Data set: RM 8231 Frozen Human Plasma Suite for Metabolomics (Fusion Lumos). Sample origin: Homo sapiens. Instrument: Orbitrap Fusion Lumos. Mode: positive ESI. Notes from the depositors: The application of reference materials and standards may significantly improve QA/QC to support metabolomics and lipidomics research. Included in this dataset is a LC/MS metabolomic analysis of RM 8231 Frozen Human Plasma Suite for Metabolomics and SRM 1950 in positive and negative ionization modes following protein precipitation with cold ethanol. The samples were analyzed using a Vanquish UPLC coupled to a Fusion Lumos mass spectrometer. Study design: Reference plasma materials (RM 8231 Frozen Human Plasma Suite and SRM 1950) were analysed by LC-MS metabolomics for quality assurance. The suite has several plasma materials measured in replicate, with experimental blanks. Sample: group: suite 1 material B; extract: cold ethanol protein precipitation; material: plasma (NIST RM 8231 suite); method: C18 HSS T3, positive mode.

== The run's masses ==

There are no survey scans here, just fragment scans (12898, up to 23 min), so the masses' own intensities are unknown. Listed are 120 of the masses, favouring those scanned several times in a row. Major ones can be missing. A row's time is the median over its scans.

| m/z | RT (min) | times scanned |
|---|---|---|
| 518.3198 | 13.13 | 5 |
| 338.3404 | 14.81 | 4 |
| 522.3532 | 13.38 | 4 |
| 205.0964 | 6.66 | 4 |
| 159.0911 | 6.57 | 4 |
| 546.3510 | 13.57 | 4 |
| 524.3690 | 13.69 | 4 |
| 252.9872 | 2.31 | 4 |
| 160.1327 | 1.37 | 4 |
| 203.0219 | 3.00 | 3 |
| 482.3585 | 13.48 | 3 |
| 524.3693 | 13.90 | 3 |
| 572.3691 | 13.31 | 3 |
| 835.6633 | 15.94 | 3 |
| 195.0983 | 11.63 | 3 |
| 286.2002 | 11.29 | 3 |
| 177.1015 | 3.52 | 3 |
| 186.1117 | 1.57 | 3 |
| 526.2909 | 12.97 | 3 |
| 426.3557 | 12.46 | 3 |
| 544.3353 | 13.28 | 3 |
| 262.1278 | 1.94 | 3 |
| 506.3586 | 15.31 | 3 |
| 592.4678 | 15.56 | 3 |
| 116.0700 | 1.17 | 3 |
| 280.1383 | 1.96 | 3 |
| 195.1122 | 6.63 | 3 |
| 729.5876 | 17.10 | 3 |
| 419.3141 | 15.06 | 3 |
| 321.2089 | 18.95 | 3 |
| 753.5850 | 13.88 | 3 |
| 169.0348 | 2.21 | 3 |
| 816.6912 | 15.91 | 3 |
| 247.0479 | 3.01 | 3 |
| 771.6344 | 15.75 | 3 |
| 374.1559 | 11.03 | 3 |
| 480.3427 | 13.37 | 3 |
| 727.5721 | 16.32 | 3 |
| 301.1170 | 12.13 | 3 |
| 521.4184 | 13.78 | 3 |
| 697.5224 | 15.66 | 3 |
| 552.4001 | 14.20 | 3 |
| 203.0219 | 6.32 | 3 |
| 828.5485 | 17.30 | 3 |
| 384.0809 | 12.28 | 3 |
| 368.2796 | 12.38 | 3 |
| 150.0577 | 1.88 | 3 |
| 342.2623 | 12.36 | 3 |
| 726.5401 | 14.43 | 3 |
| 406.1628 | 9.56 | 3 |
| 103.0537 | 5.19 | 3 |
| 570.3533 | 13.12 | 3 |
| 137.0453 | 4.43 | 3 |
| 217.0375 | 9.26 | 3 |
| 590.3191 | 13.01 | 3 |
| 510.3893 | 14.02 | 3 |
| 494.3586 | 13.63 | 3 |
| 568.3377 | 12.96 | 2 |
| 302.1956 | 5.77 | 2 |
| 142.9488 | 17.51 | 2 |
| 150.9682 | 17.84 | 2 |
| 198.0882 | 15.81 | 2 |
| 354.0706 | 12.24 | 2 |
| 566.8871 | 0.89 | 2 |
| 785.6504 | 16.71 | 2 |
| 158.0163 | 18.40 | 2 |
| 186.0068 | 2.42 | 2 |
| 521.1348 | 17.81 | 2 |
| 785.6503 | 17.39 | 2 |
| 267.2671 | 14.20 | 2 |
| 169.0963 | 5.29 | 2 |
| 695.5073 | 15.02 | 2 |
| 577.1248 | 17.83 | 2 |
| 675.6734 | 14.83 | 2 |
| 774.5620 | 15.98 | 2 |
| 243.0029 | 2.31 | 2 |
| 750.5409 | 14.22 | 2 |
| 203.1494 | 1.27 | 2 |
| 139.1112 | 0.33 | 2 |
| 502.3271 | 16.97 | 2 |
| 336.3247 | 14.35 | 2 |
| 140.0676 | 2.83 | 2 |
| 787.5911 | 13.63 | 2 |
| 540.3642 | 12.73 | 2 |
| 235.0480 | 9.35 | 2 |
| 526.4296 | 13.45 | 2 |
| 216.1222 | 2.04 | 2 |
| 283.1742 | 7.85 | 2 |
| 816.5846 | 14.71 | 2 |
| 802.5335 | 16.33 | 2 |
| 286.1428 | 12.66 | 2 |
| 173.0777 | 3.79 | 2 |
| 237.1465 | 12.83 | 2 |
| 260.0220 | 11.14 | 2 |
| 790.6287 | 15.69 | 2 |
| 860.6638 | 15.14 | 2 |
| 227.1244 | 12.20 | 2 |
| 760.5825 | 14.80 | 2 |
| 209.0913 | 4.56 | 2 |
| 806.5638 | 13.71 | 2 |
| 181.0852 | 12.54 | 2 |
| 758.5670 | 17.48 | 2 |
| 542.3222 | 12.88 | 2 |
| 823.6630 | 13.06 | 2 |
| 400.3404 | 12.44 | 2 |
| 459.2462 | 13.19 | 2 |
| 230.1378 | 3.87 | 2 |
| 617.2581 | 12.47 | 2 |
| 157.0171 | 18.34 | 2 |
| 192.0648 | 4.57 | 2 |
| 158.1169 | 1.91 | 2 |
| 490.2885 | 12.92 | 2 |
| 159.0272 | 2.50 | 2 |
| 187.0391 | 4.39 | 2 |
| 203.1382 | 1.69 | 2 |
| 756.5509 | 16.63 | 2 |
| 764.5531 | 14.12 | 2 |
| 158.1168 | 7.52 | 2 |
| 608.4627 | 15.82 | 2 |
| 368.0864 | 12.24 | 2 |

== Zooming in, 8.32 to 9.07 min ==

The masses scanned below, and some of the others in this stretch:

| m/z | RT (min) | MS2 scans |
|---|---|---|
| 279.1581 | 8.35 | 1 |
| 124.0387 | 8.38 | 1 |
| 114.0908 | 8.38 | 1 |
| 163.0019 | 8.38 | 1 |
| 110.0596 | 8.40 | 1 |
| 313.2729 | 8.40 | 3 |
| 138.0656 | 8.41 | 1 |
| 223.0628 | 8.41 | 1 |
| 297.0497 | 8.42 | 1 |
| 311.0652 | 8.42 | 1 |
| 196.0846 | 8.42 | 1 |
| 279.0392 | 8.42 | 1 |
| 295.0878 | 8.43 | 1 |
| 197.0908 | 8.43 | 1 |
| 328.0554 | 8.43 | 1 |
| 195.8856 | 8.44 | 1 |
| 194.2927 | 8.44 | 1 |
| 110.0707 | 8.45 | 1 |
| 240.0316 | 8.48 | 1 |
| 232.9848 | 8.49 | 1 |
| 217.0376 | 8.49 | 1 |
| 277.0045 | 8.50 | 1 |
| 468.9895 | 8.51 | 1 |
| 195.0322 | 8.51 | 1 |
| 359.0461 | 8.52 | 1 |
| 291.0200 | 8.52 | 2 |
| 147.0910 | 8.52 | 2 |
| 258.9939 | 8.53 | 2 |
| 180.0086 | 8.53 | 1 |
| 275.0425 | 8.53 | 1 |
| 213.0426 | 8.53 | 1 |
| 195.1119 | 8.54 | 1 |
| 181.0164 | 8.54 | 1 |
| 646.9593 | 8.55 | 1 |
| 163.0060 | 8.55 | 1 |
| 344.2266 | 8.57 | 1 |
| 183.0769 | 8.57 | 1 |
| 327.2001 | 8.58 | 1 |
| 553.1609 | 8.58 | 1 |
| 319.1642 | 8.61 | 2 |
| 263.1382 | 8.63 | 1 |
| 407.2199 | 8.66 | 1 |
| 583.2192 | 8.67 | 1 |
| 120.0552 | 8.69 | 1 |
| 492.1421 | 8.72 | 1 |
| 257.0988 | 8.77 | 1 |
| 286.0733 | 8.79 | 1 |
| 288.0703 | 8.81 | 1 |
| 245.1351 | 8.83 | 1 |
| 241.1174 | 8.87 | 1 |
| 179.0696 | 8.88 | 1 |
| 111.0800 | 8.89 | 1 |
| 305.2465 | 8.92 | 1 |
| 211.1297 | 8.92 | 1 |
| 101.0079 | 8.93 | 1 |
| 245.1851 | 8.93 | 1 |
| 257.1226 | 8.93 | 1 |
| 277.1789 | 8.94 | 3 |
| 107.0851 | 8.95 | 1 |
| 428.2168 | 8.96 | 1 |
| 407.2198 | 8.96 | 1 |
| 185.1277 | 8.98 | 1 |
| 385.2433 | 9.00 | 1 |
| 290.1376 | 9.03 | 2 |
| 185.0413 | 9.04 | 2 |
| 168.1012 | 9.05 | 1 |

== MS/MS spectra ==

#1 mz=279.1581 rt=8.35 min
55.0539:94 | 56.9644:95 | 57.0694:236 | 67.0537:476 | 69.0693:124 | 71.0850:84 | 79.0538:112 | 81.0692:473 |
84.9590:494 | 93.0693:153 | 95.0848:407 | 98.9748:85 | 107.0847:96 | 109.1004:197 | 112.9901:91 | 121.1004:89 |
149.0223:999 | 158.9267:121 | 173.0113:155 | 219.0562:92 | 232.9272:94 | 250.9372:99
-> Composition C16H23O4+; not identified further. (p = 1.00).
Assigned peaks: 149.0223: C8H5O3+ (C8H18O lost); 121.1004: C9H13+ (C7H10O4 lost); 109.1004: C8H13+ (C8H10O4 lost); 107.0847: C8H11+ (C8H12O4 lost); 95.0848: C7H11+ (C9H12O4 lost); 93.0693: C7H9+ (C9H14O4 lost); 81.0692: C6H9+ (C10H14O4 lost); 79.0538: C6H7+; 71.0850: C5H11+; 69.0693: C5H9+; 67.0537: C5H7+; 57.0694: C4H9+; 55.0539: C4H7+

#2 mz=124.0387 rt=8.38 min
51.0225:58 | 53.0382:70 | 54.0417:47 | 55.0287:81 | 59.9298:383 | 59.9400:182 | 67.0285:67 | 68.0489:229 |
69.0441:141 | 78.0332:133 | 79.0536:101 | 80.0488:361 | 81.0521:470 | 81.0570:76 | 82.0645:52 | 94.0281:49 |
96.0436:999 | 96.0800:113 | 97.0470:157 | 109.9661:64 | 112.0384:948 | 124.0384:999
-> C6H6NO2+; most likely C6H5NO2 as [M+H]+. No structure assigned. (p = 0.79).
Assigned peaks: 124.0384: C6H6NO2+ (precursor); 96.0436: C5H6NO+ (CO lost); 94.0281: C5H4NO+ (CH2O lost); 80.0488: C5H6N+ (CO2 lost); 78.0332: C5H4N+ (CH2O2 lost); 68.0489: C4H6N+ (C2O2 lost); 53.0382: C4H5+ (C2HNO2 lost); 51.0225: C4H3+ (C2H3NO2 lost)

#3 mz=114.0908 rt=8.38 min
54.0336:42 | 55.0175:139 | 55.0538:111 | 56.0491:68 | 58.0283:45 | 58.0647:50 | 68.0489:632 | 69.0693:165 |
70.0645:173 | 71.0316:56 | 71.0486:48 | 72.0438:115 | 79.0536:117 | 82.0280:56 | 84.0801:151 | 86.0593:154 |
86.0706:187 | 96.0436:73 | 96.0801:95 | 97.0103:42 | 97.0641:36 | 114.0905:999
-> C6H12NO+; most likely C6H11NO as [M+H]+. No structure assigned. (p = 0.72).
Possible structures for C6H11NO [M+H]+ (probability): Caprolactam, OC1=NCCCCC1, p=33%; 2-imino-4-methylpentanal, CC(C)CC(=N)C=O, p=5%; 2-iminohexanal, CCCCC(=N)C=O, p=5%; not listed, p=57%
Assigned peaks: 114.0905: C6H12NO+ (precursor); 97.0641: C6H9O+ (NH3 lost); 96.0801: C6H10N+ (H2O lost); 86.0593: C4H8NO+ (C2H4 lost); 84.0801: C5H10N+ (CH2O lost); 79.0536: C6H7+ (H2O + NH3 lost); 72.0438: C3H6NO+ (C3H6 lost); 71.0486: C4H7O+ (C2H5N lost); 70.0645: C4H8N+ (C2H4O lost); 69.0693: C5H9+ (CH3NO lost); 68.0489: C4H6N+ (C2H6O lost); 58.0647: C3H8N+ (C3H4O lost); 58.0283: C2H4NO+ (C4H8 lost); 56.0491: C3H6N+ (C3H6O lost); 55.0538: C4H7+ (C2H5NO lost); 55.0175: C3H3O+ (C3H9N lost); 54.0336: C3H4N+ (C3H8O lost)

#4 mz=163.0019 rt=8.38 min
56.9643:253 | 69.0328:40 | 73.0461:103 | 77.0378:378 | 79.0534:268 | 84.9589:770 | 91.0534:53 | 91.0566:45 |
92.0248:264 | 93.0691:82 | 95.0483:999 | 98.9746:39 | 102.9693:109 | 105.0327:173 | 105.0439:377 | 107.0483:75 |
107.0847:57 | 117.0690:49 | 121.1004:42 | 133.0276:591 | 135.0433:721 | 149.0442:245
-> Reads as calcium adduct ion (CaC2H7N2O4+). (p = 0.62)

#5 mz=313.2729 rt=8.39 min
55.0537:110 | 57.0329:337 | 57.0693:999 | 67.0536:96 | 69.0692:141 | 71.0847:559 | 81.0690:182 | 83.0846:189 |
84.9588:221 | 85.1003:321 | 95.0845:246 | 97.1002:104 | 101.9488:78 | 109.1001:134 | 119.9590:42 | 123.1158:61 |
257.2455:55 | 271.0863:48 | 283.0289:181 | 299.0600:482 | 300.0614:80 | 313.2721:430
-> Tentatively the lipid MG 16:0 (C19H38O4, [M+H-H2O]+). (p = 0.63).
Assigned peaks: 313.2721: C19H37O3+ (precursor); 257.2455: C16H33O2+ (C3H4O lost); 123.1158: C9H15+ (C10H22O3 lost); 109.1001: C8H13+; 97.1002: C7H13+; 95.0845: C7H11+; 85.1003: C6H13+; 83.0846: C6H11+; 81.0690: C6H9+; 71.0847: C5H11+; 69.0692: C5H9+; 67.0536: C5H7+; 57.0693: C4H9+; 57.0329: C3H5O+; 55.0537: C4H7+

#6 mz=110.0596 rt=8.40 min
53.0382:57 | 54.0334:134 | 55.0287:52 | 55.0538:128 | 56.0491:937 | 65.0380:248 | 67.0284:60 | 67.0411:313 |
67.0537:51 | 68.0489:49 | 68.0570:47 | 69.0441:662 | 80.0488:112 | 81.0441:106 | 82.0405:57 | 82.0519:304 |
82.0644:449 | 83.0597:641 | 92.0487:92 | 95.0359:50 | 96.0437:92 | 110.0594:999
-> C6H8NO+; most likely C6H7NO as [M+H]+. No structure assigned. (p = 0.85).
Assigned peaks: 110.0594: C6H8NO+ (precursor); 96.0437: C5H6NO+ (CH2 lost); 92.0487: C6H6N+ (H2O lost); 82.0644: C5H8N+ (CO lost); 80.0488: C5H6N+ (CH2O lost); 68.0489: C4H6N+ (C2H2O lost); 67.0537: C5H7+ (HNCO lost); 65.0380: C5H5+ (CH3NO lost); 56.0491: C3H6N+ (C3H2O lost); 55.0538: C4H7+ (C2HNO lost); 54.0334: C3H4N+ (C3H4O lost); 53.0382: C4H5+ (C2H3NO lost)

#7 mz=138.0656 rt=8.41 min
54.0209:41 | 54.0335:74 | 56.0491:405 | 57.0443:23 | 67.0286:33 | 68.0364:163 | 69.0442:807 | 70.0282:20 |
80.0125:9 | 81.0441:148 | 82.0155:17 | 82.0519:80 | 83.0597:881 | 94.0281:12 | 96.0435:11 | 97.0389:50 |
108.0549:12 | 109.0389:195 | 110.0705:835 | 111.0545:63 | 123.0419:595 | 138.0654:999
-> Composition C6H8N3O+; not identified further. (p = 1.00).
Assigned peaks: 138.0654: C6H8N3O+ (precursor); 123.0419: C5H5N3O+•; 111.0545: C5H7N2O+ (HCN lost); 110.0705: C5H8N3+ (CO lost); 109.0389: C5H5N2O+ (CH3N lost); 97.0389: C4H5N2O+ (C2H3N lost); 83.0597: C4H7N2+ (C2HNO lost); 81.0441: C4H5N2+ (C2H3NO lost); 69.0442: C3H5N2+ (C3H3NO lost); 56.0491: C3H6N+ (C3H2N2O lost); 54.0335: C3H4N+ (C3H4N2O lost)

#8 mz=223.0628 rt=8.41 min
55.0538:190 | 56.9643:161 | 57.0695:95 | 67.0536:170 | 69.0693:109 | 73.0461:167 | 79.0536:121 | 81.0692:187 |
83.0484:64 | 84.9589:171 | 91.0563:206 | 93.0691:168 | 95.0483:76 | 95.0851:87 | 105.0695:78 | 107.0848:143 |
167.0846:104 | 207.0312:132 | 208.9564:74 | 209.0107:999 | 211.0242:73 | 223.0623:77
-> Fragments with one fitting formula: 107.0848 C8H11+, 105.0695 C8H9+, 95.0851 C7H11+, 95.0483 C6H7O+, 93.0691 C7H9+, 83.0484 C5H7O+, 81.0692 C6H9+, 79.0536 C6H7+, 69.0693 C5H9+, 67.0536 C5H7+, 57.0695 C4H9+, 55.0538 C4H7+.

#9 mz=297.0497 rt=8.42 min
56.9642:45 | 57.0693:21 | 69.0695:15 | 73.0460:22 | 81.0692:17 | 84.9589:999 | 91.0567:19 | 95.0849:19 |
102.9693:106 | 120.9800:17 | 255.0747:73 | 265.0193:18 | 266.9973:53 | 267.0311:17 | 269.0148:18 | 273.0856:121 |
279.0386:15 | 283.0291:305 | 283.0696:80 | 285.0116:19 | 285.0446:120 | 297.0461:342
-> Reads as inorganic or metal-containing ion. (p = 0.80)

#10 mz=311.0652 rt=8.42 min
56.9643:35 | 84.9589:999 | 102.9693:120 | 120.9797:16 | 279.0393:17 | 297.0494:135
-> Reads as inorganic or metal-containing ion. (p = 0.80)

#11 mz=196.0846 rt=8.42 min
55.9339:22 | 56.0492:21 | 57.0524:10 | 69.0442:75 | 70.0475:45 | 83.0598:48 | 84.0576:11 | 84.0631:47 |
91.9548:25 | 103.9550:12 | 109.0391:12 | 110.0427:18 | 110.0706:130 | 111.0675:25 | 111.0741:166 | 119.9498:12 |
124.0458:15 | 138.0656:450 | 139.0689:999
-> Fragments with one fitting formula: 69.0442 C3H5N2+.

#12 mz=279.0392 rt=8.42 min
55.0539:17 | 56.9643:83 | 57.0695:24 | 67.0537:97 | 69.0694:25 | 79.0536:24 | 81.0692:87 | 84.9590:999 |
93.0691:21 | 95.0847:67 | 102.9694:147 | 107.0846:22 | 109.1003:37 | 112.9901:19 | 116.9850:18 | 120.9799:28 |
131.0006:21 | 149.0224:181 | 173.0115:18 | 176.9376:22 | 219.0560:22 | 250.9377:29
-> Fragments with one fitting formula: 81.0692 C6H9+, 67.0537 C5H7+.

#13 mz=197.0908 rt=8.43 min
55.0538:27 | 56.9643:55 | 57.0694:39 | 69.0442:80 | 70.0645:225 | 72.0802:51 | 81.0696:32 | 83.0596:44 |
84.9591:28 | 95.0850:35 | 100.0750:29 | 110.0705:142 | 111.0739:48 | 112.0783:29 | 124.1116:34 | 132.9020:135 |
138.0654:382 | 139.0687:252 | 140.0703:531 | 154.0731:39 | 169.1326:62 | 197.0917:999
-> Fragments with one fitting formula: 138.0654 C6H8N3O+, 100.0750 C5H10NO+, 95.0850 C7H11+, 83.0596 C4H7N2+, 81.0696 C6H9+, 72.0802 C4H10N+, 70.0645 C4H8N+, 69.0442 C3H5N2+, 57.0694 C4H9+, 55.0538 C4H7+. Possible markers: 70.0645 (proline immonium).

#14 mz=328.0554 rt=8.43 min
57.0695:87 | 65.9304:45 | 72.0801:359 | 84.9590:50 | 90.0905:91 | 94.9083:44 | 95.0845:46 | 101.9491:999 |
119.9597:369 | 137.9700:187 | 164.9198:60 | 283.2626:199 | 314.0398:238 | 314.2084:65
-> Fragments with one fitting formula: 90.0905 C4H12NO+, 72.0801 C4H10N+, 57.0695 C4H9+.

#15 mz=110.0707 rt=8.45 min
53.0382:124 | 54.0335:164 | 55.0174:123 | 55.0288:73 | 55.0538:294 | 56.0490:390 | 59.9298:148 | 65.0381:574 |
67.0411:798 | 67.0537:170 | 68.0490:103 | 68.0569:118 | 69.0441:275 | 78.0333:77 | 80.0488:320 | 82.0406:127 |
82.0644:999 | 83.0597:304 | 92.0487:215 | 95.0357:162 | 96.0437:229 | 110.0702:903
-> C5H8N3+; most likely C5H7N3 as [M+H]+. No structure assigned.

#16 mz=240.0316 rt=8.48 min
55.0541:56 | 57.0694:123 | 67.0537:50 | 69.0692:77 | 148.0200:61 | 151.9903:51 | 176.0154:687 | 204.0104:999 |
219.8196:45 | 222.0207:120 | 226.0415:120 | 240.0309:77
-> C10H10NO4S+; most likely C10H9NO4S as [M+H]+. No structure assigned. (p = 0.73).
Assigned peaks: 240.0309: C10H10NO4S+ (precursor); 222.0207: C10H8NO3S+ (H2O lost); 204.0104: C10H6NO2S+ (2 H2O lost); 176.0154: C9H6NOS+ (CH2O2 + H2O lost); 148.0200: C8H6NS+ (C2H4O4 lost); 67.0537: C5H7+ (C5H3NO4S lost); 55.0541: C4H7+ (C6H3NO4S lost)

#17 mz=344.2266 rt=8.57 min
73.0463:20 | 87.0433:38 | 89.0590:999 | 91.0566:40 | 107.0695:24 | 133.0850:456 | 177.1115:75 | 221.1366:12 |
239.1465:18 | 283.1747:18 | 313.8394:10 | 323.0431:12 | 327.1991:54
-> Best structure, with high confidence: heptaethylene glycol, OCCOCCOCCOCCOCCOCCOCCO (C14H30O8, [M+NH4]+). (p = 0.96).
Possible structures for C14H30O8 [M+NH4]+ (probability): heptaethylene glycol, OCCOCCOCCOCCOCCOCCOCCO, p=96%; not listed, p=4%
Assigned peaks: 327.1991: C14H31O8+ (NH3 lost); 177.1115: C8H17O4+ from *CCOCCOCCOCCO; 133.0850: C6H13O3+ from *CCOCCOCCO; 89.0590: C4H9O2+ from *CCOCCO

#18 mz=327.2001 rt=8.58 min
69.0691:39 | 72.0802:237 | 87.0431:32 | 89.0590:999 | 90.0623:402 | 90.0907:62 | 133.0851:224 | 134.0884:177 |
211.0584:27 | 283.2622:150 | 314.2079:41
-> Comes out with scan 17, and together they fit one molecule, C14H30O8, as [M+NH4]+ there and [M+H]+ here. Likely heptaethylene glycol, OCCOCCOCCOCCOCCOCCOCCO (C14H30O8, [M+H]+). (p = 0.85).
Possible structures for C14H30O8 [M+H]+ (probability): heptaethylene glycol, OCCOCCOCCOCCOCCOCCOCCO, p=85%; not listed, p=15%
Assigned peaks: 133.0851: C6H13O3+ from *CCOCCOCCO; 89.0590: C4H9O2+ from *CCOCCO

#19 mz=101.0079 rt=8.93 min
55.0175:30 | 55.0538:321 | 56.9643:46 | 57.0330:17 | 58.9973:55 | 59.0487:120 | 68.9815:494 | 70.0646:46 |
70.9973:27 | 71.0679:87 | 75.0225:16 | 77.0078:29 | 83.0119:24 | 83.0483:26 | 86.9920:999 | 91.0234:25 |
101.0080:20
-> Reads as magnesium adduct ion (MgC2H5O3+). (p = 0.97)

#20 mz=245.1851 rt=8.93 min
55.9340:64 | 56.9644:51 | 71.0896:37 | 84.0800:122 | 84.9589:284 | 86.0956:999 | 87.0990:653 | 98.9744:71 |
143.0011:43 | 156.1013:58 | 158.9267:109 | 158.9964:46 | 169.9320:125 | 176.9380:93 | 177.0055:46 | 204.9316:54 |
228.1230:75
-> [M+H]+ of C12H24N2O3; a weak lead is Leucylleucine, CC(C)CC(N)C(=O)NC(CC(C)C)C(=O)O or something close to it. Some main peaks are unassigned, so the spectrum may be mixed.

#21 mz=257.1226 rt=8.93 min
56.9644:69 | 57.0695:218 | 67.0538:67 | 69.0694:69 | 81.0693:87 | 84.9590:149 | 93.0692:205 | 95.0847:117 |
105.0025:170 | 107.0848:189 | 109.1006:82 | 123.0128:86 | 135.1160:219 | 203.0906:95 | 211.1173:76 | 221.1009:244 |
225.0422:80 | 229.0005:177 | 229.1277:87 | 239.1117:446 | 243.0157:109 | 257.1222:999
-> Neutral losses: H2O to 239.1117, CO to 229.1277, 2 H2O to 221.1009, 3 H2O to 203.0906. Candidate ion formulas, none certain: C10H17N4O4+ 0.65. The first would be C10H16N4O4 as [M+H]+. Under C10H17N4O4+: assigned product ions: 239.1117 C10H15N4O3+, 229.1277 C9H17N4O3+, 221.1009 C10H13N4O2+, 211.1173 C9H15N4O2+, 203.0906 C10H11N4O+, 109.1006 C8H13+, 107.0848 C8H11+, 95.0847 C7H11+, 93.0692 C7H9+, 81.0693 C6H9+, 69.0694 C5H9+, 67.0538 C5H7+, 57.0695 C4H9+.

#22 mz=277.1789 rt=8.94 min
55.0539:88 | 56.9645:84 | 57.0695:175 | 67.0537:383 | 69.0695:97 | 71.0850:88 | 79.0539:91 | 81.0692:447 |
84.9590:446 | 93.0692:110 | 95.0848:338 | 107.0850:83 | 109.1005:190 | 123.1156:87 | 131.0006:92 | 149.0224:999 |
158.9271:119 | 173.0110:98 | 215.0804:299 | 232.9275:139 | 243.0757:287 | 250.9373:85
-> C17H25O3+; most likely C17H24O3 as [M+H]+. No structure assigned. (p = 0.71).
Possible structures for C17H24O3 [M+H]+ (probability): cyclandelate, CC1CC(OC(=O)C(O)c2ccccc2)CC(C)(C)C1, p=19%; CC(C)(C)OC(=O)OC1CC2CC1C1C3C=CC(C3)C21, p=8%; CC1(OCOC(=O)C2CC3C=CC2C3)CC2CCC1C2, p=5%; not listed, p=68%
Assigned peaks: 149.0224: C8H5O3+ (C9H20 lost); 123.1156: C9H15+ (C8H10O3 lost); 109.1005: C8H13+ (C9H12O3 lost); 107.0850: C8H11+ (C9H14O3 lost); 95.0848: C7H11+ (C10H14O3 lost); 93.0692: C7H9+ (C10H16O3 lost); 81.0692: C6H9+ (C11H16O3 lost); 79.0539: C6H7+ (C11H18O3 lost); 71.0850: C5H11+; 69.0695: C5H9+; 67.0537: C5H7+; 57.0695: C4H9+; 55.0539: C4H7+

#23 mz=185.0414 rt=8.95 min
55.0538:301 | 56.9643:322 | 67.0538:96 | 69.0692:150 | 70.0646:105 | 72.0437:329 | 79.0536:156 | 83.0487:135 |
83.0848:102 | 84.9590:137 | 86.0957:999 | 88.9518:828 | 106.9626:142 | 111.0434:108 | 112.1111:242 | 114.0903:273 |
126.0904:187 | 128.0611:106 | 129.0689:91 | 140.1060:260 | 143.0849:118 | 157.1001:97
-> Fragments with one fitting formula: 83.0487 C5H7O+, 55.0538 C4H7+.

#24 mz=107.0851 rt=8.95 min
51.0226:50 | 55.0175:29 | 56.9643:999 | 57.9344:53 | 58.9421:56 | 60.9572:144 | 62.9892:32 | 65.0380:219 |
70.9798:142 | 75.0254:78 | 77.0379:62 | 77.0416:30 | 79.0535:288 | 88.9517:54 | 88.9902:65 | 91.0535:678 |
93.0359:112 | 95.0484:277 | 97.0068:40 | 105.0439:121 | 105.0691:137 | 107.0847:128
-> Composition C8H11+; not identified further. This scan alone may not settle the call. Some main peaks are unassigned, so the spectrum may be mixed.

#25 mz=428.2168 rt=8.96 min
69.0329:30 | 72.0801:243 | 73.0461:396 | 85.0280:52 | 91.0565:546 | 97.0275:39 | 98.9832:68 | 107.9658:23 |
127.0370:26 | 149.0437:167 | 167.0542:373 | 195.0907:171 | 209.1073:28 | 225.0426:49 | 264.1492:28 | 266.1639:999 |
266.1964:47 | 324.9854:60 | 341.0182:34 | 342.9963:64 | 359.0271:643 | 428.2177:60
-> Neutral losses: C6H10O5 to 266.1639. Fragments with one fitting formula: 149.0437 C5H9O5+, 85.0280 C4H5O2+, 72.0801 C4H10N+.

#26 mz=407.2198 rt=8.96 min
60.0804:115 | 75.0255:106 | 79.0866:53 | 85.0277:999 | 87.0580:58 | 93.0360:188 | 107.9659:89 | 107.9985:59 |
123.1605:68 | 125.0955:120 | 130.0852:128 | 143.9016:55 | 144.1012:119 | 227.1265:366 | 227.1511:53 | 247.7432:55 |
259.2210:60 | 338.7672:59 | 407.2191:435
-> Fragments with one fitting formula: 144.1012 C7H14NO2+, 130.0852 C6H12NO2+, 125.0955 C8H13O+, 85.0277 C4H5O2+, 60.0804 C3H10N+. Possible markers: 85.0277 (the acylcarnitine marker). Candidate ion formulas, none certain: C18H35N2O6S+ 0.31.

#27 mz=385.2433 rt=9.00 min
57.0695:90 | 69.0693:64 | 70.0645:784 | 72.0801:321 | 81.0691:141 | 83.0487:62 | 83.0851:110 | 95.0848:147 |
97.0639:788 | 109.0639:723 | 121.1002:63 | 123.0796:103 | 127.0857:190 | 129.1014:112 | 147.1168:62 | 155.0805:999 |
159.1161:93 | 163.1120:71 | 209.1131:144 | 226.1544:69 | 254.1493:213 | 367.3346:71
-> C18H33N4O5+; most likely C18H32N4O5 as [M+H]+. No structure assigned. (p = 0.98).
Assigned peaks: 254.1493: C14H22O4+•; 159.1161: C12H15+; 155.0805: C7H11N2O2+; 129.1014: C6H13N2O+; 127.0857: C6H11N2O+; 123.0796: C8H11O+; 121.1002: C9H13+; 109.0639: C7H9O+; 97.0639: C6H9O+; 95.0848: C7H11+; 83.0851: C6H11+; 83.0487: C5H7O+; 81.0691: C6H9+; 72.0801: C4H10N+; 70.0645: C4H8N+; 69.0693: C5H9+; 57.0695: C4H9+

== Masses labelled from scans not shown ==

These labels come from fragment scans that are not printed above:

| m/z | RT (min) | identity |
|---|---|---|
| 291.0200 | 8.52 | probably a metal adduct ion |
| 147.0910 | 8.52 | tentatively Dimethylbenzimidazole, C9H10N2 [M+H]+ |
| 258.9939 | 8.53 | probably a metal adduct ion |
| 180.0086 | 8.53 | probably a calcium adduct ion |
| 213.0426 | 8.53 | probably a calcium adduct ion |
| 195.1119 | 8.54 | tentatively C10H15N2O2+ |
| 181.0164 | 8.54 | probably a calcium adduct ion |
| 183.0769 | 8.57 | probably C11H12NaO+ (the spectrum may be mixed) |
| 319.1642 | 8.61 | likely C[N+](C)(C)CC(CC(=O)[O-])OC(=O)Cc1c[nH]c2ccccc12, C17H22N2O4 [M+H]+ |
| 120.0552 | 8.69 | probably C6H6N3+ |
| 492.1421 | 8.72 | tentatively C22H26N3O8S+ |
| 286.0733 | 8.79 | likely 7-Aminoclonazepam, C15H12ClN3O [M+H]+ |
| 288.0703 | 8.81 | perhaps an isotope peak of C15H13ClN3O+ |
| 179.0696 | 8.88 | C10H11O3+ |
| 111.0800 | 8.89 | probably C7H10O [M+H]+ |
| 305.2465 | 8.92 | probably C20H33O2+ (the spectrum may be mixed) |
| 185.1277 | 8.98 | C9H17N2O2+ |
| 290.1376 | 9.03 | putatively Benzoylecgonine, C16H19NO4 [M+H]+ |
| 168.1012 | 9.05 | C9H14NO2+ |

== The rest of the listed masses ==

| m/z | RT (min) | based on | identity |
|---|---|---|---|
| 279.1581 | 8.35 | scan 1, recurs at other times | C16H23O4+ (perhaps background, or a peak's tail) |
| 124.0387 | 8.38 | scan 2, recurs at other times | probably C6H5NO2 [M+H]+ (perhaps background, or a peak's tail) |
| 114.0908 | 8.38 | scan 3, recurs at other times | probably C6H11NO [M+H]+ (perhaps background, or a peak's tail) |
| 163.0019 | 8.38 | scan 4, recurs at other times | probably a calcium adduct ion (perhaps background, or a peak's tail) |
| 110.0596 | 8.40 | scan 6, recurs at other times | probably C6H7NO [M+H]+ (perhaps background, or a peak's tail) |
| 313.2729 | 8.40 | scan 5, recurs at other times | tentatively MG 16:0, C19H38O4 [M+H-H2O]+ (perhaps background, or a peak's tail) |
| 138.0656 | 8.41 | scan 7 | C6H8N3O+ |
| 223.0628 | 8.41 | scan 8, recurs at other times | unknown (perhaps background, or a peak's tail) |
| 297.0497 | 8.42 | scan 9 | probably an inorganic or metal-containing ion |
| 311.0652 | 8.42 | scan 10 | probably an inorganic or metal-containing ion |
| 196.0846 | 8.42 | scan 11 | unknown |
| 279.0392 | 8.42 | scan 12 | unknown |
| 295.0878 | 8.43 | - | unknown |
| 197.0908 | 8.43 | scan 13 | unknown |
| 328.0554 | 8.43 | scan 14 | unknown |
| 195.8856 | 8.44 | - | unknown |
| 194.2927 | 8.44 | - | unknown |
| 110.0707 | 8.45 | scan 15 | probably C5H7N3 [M+H]+ |
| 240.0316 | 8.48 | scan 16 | probably C10H9NO4S [M+H]+ |
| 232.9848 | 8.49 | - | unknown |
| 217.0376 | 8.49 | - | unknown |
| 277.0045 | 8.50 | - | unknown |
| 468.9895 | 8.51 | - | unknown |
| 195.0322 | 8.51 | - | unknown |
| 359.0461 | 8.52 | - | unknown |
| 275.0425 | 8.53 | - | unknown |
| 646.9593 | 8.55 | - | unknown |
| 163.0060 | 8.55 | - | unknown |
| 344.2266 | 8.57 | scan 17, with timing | probably [M+NH4]+ of the molecule that gives 327.2001 (likely heptaethylene glycol), usually a lab contaminant |
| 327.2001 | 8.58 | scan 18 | likely heptaethylene glycol, C14H30O8 [M+H]+, usually a lab contaminant |
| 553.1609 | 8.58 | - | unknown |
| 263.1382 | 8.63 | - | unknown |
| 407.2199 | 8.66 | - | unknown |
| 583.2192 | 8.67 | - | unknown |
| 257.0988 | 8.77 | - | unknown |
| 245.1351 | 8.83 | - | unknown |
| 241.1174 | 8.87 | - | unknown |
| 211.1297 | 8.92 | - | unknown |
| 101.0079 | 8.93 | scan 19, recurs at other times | probably a magnesium adduct ion (perhaps background, or a peak's tail) |
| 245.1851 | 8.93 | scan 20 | tentatively Leucylleucine or an isomer, C12H24N2O3 [M+H]+ (the spectrum may be mixed) |
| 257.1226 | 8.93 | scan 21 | unknown |
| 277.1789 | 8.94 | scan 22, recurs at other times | probably C17H24O3 [M+H]+ (perhaps background, or a peak's tail) |
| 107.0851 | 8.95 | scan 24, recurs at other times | probably C8H11+ (the spectrum may be mixed) (perhaps background, or a peak's tail) |
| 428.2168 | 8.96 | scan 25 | unknown |
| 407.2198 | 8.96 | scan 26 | unknown |
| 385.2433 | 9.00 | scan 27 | probably C18H32N4O5 [M+H]+ |
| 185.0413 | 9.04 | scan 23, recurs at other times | unknown (perhaps background, or a peak's tail) |

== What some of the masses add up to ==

- At 8.58 min, 2 masses probably come from one molecule, likely heptaethylene glycol (C14H30O8), usually a lab contaminant: 327.2001 [M+H]+ and 344.2266 [M+NH4]+.